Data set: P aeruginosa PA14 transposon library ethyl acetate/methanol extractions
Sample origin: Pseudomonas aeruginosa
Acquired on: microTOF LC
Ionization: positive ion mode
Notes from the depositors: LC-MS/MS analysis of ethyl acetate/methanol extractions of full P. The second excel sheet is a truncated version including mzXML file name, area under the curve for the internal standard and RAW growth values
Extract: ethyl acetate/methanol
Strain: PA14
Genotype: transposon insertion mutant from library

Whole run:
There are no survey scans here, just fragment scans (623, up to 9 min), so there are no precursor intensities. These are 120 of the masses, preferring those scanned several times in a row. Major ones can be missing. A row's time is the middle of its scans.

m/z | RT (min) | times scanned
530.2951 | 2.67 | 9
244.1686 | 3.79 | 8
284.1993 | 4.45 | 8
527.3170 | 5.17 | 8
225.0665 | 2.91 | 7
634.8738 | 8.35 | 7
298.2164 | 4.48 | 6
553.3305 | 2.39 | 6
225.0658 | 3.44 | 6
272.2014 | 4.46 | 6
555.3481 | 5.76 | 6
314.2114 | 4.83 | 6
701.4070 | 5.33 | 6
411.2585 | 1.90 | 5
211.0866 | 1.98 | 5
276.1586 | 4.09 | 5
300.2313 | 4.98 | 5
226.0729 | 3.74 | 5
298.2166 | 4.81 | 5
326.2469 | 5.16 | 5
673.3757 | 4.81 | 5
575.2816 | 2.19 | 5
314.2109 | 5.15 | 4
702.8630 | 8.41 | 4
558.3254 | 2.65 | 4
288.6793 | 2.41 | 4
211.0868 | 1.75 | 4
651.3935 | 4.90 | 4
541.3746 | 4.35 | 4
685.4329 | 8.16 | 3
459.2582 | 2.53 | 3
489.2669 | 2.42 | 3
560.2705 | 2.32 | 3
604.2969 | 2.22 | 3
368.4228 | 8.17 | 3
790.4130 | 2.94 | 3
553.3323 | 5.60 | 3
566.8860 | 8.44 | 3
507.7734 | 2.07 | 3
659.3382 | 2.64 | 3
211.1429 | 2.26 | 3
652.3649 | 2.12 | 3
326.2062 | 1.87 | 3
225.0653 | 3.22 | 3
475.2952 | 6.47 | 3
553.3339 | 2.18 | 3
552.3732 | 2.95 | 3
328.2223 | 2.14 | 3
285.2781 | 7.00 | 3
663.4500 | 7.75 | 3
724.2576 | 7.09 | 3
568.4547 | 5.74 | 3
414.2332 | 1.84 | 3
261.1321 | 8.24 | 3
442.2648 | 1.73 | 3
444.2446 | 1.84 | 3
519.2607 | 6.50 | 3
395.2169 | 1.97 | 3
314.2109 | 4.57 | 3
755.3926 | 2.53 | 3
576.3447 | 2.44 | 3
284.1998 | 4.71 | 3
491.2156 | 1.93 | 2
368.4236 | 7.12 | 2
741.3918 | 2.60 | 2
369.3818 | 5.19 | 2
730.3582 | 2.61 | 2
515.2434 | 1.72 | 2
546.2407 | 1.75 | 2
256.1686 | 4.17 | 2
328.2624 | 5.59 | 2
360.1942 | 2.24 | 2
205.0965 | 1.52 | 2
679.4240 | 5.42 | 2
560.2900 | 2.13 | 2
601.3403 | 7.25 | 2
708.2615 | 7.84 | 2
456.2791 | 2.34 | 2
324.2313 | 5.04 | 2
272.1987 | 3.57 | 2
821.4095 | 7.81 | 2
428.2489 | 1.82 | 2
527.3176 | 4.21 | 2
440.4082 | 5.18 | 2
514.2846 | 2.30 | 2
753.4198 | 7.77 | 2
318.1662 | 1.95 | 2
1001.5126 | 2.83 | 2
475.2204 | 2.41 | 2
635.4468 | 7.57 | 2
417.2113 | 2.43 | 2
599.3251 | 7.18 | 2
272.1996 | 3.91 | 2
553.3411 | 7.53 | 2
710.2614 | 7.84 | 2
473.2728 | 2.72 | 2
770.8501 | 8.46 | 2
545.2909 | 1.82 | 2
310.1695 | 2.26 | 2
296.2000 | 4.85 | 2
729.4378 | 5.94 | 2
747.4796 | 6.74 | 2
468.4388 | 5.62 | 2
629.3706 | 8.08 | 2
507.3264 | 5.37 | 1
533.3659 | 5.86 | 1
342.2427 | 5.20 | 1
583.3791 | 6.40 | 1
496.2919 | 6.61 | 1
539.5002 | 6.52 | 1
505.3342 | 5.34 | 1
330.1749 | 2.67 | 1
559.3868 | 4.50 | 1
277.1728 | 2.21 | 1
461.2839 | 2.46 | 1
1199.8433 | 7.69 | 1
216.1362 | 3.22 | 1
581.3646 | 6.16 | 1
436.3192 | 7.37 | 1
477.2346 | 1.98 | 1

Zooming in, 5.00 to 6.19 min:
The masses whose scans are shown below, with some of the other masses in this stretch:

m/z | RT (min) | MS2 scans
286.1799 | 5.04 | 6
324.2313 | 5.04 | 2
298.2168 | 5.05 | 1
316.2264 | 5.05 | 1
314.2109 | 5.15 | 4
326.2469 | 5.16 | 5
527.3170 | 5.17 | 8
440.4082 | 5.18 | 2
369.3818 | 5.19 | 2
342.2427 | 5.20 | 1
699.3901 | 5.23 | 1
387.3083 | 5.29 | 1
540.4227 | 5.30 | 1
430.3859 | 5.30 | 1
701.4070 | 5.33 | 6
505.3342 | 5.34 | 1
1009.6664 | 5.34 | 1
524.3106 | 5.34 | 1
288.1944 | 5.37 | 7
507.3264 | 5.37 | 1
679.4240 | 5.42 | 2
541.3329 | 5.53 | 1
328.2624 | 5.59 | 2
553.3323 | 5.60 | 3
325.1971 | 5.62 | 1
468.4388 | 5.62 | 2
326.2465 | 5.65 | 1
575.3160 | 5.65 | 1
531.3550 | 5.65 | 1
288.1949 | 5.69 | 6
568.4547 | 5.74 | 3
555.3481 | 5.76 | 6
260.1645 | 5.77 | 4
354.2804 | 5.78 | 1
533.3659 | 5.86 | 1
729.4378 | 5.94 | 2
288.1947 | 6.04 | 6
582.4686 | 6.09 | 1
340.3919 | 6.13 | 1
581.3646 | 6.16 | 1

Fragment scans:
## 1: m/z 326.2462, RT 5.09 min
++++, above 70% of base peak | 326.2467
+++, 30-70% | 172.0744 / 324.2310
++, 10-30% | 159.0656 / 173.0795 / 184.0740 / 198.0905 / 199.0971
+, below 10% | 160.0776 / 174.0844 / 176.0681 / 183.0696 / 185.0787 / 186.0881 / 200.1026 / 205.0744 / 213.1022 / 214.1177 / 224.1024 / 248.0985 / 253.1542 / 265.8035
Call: C22H32NO+; most likely C22H31NO as [M+H]+. No structure assigned.

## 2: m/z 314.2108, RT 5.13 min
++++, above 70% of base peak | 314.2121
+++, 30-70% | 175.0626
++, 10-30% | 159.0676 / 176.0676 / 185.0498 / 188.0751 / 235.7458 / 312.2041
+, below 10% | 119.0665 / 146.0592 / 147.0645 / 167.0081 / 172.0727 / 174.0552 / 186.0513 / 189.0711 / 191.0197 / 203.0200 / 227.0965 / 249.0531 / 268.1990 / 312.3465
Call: C20H28NO2+; most likely C20H27NO2 as [M+H]+. No structure assigned.

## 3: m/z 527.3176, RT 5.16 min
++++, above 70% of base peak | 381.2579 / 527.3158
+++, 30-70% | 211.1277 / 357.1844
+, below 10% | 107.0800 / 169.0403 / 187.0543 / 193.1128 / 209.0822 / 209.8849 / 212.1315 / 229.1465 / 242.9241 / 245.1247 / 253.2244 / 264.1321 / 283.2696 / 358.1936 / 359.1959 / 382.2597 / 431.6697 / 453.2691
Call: [M+Na]+ of C26H48O9; probably Rha-C10-C10, CCCCCCCC(CC(=O)O)OC(=O)CC(CCCCCCC)OC1OC(C)C(O)C(O)C1O or a near isomer. Class: Fatty Acyls.
Assigned peaks: 527.3158 C26H48NaO9+ (precursor); 381.2579 C20H38NaO5+; 357.1844 C16H30NaO7+

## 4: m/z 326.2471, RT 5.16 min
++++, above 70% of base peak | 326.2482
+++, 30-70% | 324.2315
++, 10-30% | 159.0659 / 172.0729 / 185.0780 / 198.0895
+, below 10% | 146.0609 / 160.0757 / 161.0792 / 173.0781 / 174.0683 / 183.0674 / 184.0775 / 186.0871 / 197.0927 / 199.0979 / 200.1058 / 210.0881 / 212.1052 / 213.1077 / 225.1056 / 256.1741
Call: C22H32NO+; most likely C22H31NO as [M+H]+. No structure assigned.

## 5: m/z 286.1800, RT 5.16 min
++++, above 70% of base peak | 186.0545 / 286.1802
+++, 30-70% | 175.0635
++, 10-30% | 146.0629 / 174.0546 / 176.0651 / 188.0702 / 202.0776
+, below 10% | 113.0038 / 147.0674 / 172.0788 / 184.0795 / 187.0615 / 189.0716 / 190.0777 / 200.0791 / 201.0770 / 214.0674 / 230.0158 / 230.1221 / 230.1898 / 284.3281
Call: Reads as calcium adduct ion (CaC15H29NNa+).

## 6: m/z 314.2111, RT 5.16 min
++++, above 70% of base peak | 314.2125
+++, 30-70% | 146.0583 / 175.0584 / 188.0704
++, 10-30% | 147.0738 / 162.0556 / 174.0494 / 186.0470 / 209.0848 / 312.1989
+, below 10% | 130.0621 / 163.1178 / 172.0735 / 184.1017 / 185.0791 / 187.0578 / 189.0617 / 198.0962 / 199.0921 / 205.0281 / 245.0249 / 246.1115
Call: Ion formula probably C20H28NO2+.

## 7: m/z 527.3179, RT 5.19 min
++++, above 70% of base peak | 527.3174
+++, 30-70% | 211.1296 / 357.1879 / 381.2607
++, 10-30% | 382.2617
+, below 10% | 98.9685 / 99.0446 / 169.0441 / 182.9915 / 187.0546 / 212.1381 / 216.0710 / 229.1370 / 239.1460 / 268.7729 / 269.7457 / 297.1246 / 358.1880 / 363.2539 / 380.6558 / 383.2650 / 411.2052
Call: [M+Na]+ of C26H48O9; probably Rha-C10-C10, CCCCCCCC(CC(=O)O)OC(=O)CC(CCCCCCC)OC1OC(C)C(O)C(O)C1O or a near isomer. Class: Fatty Acyls.
Assigned peaks: 527.3174 C26H48NaO9+ (precursor); 381.2607 C20H38NaO5+; 363.2539 C20H36NaO4+; 211.1296 C10H20NaO3+; 99.0446 C5H7O2+

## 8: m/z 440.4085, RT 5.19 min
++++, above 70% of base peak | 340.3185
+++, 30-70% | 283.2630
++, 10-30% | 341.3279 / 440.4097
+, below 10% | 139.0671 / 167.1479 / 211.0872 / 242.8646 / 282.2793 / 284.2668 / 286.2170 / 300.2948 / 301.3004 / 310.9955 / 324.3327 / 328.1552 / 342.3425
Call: C27H54NO3+; most likely C27H53NO3 as [M+H]+. No structure assigned.
Assigned peaks: 440.4097 C27H54NO3+ (precursor); 340.3185 C21H42NO2+; 283.2630 C18H35O2+
Ranked candidates for C27H53NO3 [M+H]+: CCCCCCCCCCCCCCCC(=O)OCCN1C(C)(C)CC(O)CC1(C)C (in silico), p=0.22; something else, p=0.78

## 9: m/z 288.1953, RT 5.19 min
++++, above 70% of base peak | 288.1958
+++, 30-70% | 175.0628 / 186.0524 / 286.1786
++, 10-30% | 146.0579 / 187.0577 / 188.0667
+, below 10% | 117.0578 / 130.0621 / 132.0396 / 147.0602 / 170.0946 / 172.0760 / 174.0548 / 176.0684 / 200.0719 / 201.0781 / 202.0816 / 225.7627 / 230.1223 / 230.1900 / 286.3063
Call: Composition C18H26NO2+; not identified further.

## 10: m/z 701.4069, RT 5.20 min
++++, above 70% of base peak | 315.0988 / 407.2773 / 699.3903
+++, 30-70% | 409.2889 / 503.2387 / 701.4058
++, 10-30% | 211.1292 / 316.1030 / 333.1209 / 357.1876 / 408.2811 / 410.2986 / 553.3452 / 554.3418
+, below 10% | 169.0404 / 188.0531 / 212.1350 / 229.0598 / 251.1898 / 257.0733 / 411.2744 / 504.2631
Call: Ion formula probably C34H60NaO13+. What was isolated is the M+2 isotope of that ion.

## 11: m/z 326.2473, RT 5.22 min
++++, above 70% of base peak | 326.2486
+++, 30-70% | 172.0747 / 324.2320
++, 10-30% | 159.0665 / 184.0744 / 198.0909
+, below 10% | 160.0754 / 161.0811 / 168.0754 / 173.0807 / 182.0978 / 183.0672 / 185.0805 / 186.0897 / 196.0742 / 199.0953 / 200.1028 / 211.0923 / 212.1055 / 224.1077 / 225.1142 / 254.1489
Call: C22H32NO+; most likely C22H31NO as [M+H]+. No structure assigned. Class: Quinolines and derivatives.
Assigned peaks: 326.2486 C22H32NO+ (precursor); 212.1055 C14H14NO+; 198.0909 C13H12NO+; 186.0897 C12H12NO+; 172.0747 C11H10NO+; 160.0754 C10H10NO+

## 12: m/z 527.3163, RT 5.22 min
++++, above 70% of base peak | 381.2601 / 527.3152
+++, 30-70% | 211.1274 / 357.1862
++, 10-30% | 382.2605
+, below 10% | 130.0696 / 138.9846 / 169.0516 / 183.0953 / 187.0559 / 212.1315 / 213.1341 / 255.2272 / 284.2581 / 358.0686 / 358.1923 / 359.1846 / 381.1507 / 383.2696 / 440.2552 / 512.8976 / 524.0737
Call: [M+Na]+ of C26H48O9; probably Rha-C10-C10, CCCCCCCC(CC(=O)O)OC(=O)CC(CCCCCCC)OC1OC(C)C(O)C(O)C1O or a near isomer. Class: Fatty Acyls.
Assigned peaks: 527.3152 C26H48NaO9+ (precursor); 381.2601 C20H38NaO5+; 357.1862 C16H30NaO7+

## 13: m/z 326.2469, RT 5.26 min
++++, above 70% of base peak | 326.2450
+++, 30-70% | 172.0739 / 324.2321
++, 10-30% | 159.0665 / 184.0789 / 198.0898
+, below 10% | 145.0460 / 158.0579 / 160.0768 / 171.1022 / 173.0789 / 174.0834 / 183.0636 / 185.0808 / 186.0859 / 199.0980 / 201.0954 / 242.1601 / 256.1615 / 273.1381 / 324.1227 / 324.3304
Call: C22H32NO+; most likely C22H31NO as [M+H]+. No structure assigned. Class: Quinolines and derivatives.
Assigned peaks: 326.2450 C22H32NO+ (precursor); 198.0898 C13H12NO+; 172.0739 C11H10NO+; 160.0768 C10H10NO+

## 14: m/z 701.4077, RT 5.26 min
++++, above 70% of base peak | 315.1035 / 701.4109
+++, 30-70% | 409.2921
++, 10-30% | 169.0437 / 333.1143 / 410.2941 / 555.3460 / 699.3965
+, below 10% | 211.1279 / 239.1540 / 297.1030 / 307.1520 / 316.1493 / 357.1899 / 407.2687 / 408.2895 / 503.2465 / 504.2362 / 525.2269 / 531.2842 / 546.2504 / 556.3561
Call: [M+Na]+ of C34H62O13; a weak lead is CCCCCCCCCC(CC(=O)O)OC(=O)CC(CCCCCCC)OC1OC(C)C(O)C(O)C1OC1OC(C)C(O)C(O)C1O or something close to it. Class: Fatty Acyls.
Assigned peaks: 701.4109 C34H62NaO13+ (precursor); 555.3460 C28H52NaO9+; 531.2842 C26H43O11+; 407.2687 C20H39O8+; 211.1279 C10H20NaO3+
Ranked candidates for C34H62O13 [M+Na]+: CCCCCCCCCC(CC(=O)O)OC(=O)CC(CCCCCCC)OC1OC(C)C(O)C(O)C1OC1OC(C)C(O)C(O)C1O, p=0.38; something else, p=0.62

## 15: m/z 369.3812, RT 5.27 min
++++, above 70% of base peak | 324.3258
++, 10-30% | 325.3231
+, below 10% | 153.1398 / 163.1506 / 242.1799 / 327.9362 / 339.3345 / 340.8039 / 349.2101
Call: Ion formula probably C23H49N2O+. This scan alone may not settle the call.
Assigned peaks: 339.3345 C21H43N2O+ (C2H6 lost); 325.3231 C20H41N2O+ (C3H8 lost); 324.3258 C21H42NO+ (C2H7N lost); 153.1398 C9H17N2+
Ranked candidates for C23H48N2O [M+H]+: Stearamidopropyl dimethylamine, CCCCCCCCCCCCCCCCCC(=O)NCCCN(C)C, p=0.36; something else, p=0.64

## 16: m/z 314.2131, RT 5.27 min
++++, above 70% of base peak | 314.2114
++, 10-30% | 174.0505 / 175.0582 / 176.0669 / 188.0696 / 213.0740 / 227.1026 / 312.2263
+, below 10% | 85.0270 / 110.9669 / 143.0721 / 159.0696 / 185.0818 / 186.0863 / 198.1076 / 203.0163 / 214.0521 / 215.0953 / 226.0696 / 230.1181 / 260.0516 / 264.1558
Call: Ion formula probably C20H28NO2+. This scan alone may not settle the call.

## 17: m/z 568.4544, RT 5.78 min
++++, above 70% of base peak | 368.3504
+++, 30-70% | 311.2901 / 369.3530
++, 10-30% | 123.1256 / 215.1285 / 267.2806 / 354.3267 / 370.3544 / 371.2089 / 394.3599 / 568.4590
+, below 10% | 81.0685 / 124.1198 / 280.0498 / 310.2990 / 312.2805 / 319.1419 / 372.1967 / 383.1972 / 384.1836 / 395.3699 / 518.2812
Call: Ion formula probably C33H62NO6+. This scan alone may not settle the call. Much of the strong signal is not assigned to this ion.

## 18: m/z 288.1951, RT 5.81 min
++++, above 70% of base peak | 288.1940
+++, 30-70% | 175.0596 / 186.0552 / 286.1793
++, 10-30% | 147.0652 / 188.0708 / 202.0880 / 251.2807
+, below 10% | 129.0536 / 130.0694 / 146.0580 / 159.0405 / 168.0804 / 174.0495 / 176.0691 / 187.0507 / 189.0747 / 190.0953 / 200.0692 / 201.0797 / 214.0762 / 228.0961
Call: Ion formula probably C18H26NO2+. This scan alone may not settle the call.

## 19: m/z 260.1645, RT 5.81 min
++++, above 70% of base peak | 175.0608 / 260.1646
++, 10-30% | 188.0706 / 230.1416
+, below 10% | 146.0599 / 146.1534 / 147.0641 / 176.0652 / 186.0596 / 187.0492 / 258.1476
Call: C16H22NO2+; most likely C16H21NO2 as [M+H]+. No structure assigned.
Assigned peaks: 260.1646 C16H22NO2+ (precursor); 188.0706 C11H10NO2+ (C5H12 lost); 146.0599 C9H8NO+
Ranked candidates for C16H21NO2 [M+H]+: 2-heptyl-3-hydroxy-4(1H)-Quinolone, CCCCCCCc1nc2ccccc2c(O)c1O, p=0.25; something else, p=0.75

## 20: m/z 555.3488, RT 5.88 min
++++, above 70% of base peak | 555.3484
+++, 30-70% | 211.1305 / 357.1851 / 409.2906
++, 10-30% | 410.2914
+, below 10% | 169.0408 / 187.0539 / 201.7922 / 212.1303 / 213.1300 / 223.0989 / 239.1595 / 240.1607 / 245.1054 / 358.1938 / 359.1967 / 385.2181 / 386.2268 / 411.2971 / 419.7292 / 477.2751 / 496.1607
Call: [M+Na]+ of C28H52O9; a weak lead is CCCCCCCCCC(CC(=O)O)OC(=O)CC(CCCCCCC)OC1OC(C)C(O)C(O)C1O or something close to it. Class: Fatty Acyls.
Assigned peaks: 555.3484 C28H52NaO9+ (precursor); 409.2906 C22H42NaO5+; 357.1851 C16H30NaO7+; 239.1595 C12H24NaO3+; 223.0989 C12H15O4+
Ranked candidates for C28H52O9 [M+Na]+: CCCCCCCCCC(CC(=O)O)OC(=O)CC(CCCCCCC)OC1OC(C)C(O)C(O)C1O, p=0.40; CCCCCCCCCC(CC(=O)OC(CCCCCCC)CC(=O)O)OC1OC(C)C(O)C(O)C1O, p=0.15; something else, p=0.45

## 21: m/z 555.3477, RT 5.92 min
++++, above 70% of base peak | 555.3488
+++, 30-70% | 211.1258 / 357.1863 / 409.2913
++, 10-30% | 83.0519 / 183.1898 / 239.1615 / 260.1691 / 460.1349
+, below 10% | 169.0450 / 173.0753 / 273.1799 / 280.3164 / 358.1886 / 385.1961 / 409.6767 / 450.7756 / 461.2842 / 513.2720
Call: Ion formula probably C28H52NaO9+. This scan alone may not settle the call.

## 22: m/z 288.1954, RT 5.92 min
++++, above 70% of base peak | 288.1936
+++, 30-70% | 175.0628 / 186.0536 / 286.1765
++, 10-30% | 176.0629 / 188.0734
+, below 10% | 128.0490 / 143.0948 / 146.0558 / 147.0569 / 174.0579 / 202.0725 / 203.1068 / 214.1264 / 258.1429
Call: Composition C18H26NO2+; not identified further.

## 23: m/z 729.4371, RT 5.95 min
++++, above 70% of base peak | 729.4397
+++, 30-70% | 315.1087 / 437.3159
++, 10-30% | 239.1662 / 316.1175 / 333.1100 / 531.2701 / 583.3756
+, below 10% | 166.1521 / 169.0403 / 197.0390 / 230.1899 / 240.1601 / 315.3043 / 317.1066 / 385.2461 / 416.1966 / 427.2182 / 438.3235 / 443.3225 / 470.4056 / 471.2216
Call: C36H66NaO13+; most likely C36H66O13 as [M+Na]+. No structure assigned. This scan alone may not settle the call.
Assigned peaks: 729.4397 C36H66NaO13+ (precursor); 583.3756 C30H56NaO9+; 471.2216 C21H36NaO10+; 437.3159 C22H45O8+; 427.2182 C18H35O11+; 317.1066 C10H21O11+; 239.1662 C14H23O3+
Ranked candidates for C36H66O13 [M+Na]+: CCCCCCCCCCCC(CC(=O)OC(CCCCCCC)CC(=O)O)OC1OC(C)C(O)C(O)C1OC1OC(C)C(O)C(O)C1O (in silico), p=0.14; something else, p=0.86

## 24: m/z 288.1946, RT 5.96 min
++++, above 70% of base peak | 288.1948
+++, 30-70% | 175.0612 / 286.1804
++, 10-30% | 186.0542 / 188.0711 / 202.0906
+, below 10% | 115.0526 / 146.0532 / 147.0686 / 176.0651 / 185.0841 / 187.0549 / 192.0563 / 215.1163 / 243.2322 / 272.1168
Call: Composition C18H26NO2+; not identified further.

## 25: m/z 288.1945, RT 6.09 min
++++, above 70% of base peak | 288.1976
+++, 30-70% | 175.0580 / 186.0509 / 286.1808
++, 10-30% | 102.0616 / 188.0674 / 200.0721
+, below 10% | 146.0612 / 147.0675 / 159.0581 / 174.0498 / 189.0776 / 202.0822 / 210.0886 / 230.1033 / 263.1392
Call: Ion formula probably C18H26NO2+. This scan alone may not settle the call.

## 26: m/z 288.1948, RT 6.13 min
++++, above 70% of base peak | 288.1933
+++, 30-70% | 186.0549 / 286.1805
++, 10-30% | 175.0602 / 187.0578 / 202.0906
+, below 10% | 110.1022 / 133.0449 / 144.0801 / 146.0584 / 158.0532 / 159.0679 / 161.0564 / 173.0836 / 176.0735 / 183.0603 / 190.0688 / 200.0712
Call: Ion formula probably C18H26NO2+. This scan alone may not settle the call.

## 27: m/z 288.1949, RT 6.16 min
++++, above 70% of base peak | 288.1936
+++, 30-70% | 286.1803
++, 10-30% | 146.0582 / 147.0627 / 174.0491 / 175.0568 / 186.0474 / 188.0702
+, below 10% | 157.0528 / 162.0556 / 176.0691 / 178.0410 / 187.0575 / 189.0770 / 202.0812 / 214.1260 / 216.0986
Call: Ion formula probably C18H26NO2+. This scan alone may not settle the call.

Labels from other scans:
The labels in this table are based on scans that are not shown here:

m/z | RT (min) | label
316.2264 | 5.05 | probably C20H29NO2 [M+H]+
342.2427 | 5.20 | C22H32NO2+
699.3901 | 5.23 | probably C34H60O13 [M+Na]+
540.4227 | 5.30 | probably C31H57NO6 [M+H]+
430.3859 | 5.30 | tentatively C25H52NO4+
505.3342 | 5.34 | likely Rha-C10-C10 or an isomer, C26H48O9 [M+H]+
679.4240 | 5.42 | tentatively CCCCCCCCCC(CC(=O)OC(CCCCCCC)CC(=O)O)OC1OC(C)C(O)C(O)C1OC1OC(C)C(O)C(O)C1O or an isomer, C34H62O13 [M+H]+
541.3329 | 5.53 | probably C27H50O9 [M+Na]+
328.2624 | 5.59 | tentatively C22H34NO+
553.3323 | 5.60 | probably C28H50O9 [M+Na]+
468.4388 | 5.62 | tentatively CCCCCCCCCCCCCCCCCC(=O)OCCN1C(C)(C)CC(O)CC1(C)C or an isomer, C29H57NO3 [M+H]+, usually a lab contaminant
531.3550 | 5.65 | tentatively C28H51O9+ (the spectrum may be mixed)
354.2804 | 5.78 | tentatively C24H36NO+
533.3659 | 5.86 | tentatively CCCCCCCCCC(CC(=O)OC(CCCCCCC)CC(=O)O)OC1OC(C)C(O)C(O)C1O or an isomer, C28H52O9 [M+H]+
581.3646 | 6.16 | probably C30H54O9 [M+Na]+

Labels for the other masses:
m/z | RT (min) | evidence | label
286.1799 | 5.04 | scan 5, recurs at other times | probably a calcium adduct ion (perhaps background, or a peak's tail)
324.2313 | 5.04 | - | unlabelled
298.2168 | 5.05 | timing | probably [M+H-H2O]+ of the molecule that gives 316.2264 (C20H29NO2)
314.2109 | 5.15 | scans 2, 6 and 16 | probably C20H27NO2 [M+H]+
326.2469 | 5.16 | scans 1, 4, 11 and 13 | probably C22H31NO [M+H]+
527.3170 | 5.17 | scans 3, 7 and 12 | likely Rha-C10-C10 or an isomer, C26H48O9 [M+Na]+
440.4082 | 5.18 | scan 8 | probably C27H53NO3 [M+H]+
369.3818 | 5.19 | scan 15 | tentatively C23H49N2O+
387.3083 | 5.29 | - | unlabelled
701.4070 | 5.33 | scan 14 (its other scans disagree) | tentatively CCCCCCCCCC(CC(=O)O)OC(=O)CC(CCCCCCC)OC1OC(C)C(O)C(O)C1OC1OC(C)C(O)C(O)C1O or an isomer, C34H62O13 [M+Na]+
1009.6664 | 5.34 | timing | probably [2M+H]+ of the molecule that gives 505.3342 (likely Rha-C10-C10 or an isomer)
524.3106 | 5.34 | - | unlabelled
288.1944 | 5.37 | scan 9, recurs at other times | probably C18H26NO2+ (perhaps background, or a peak's tail)
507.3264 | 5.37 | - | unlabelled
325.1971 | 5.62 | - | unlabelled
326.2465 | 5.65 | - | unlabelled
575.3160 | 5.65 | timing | probably [M+2Na-H]+ of the molecule that gives 553.3323 (C28H50O9)
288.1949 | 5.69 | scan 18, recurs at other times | tentatively C18H26NO2+ (perhaps background, or a peak's tail)
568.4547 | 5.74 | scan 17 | tentatively C33H62NO6+ (the spectrum may be mixed)
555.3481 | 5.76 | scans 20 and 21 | tentatively CCCCCCCCCC(CC(=O)O)OC(=O)CC(CCCCCCC)OC1OC(C)C(O)C(O)C1O or an isomer, C28H52O9 [M+Na]+
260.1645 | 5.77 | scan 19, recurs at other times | probably C16H21NO2 [M+H]+ (perhaps background, or a peak's tail)
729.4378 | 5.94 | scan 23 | probably C36H66O13 [M+Na]+
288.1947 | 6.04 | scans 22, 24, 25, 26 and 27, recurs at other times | probably C18H26NO2+ (perhaps background, or a peak's tail)
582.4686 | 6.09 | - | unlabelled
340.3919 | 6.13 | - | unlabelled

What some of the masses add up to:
- At 5.05 min, 2 masses probably come from one molecule, C20H29NO2: 316.2264 [M+H]+ and 298.2168 [M+H-H2O]+.
- At 5.34 min, 2 masses probably come from one molecule, likely Rha-C10-C10 or an isomer (C26H48O9): 505.3342 [M+H]+ and 1009.6664 [2M+H]+.
- At 5.60 min, 2 masses probably come from one molecule, C28H50O9: 553.3323 [M+Na]+ and 575.3160 [M+2Na-H]+.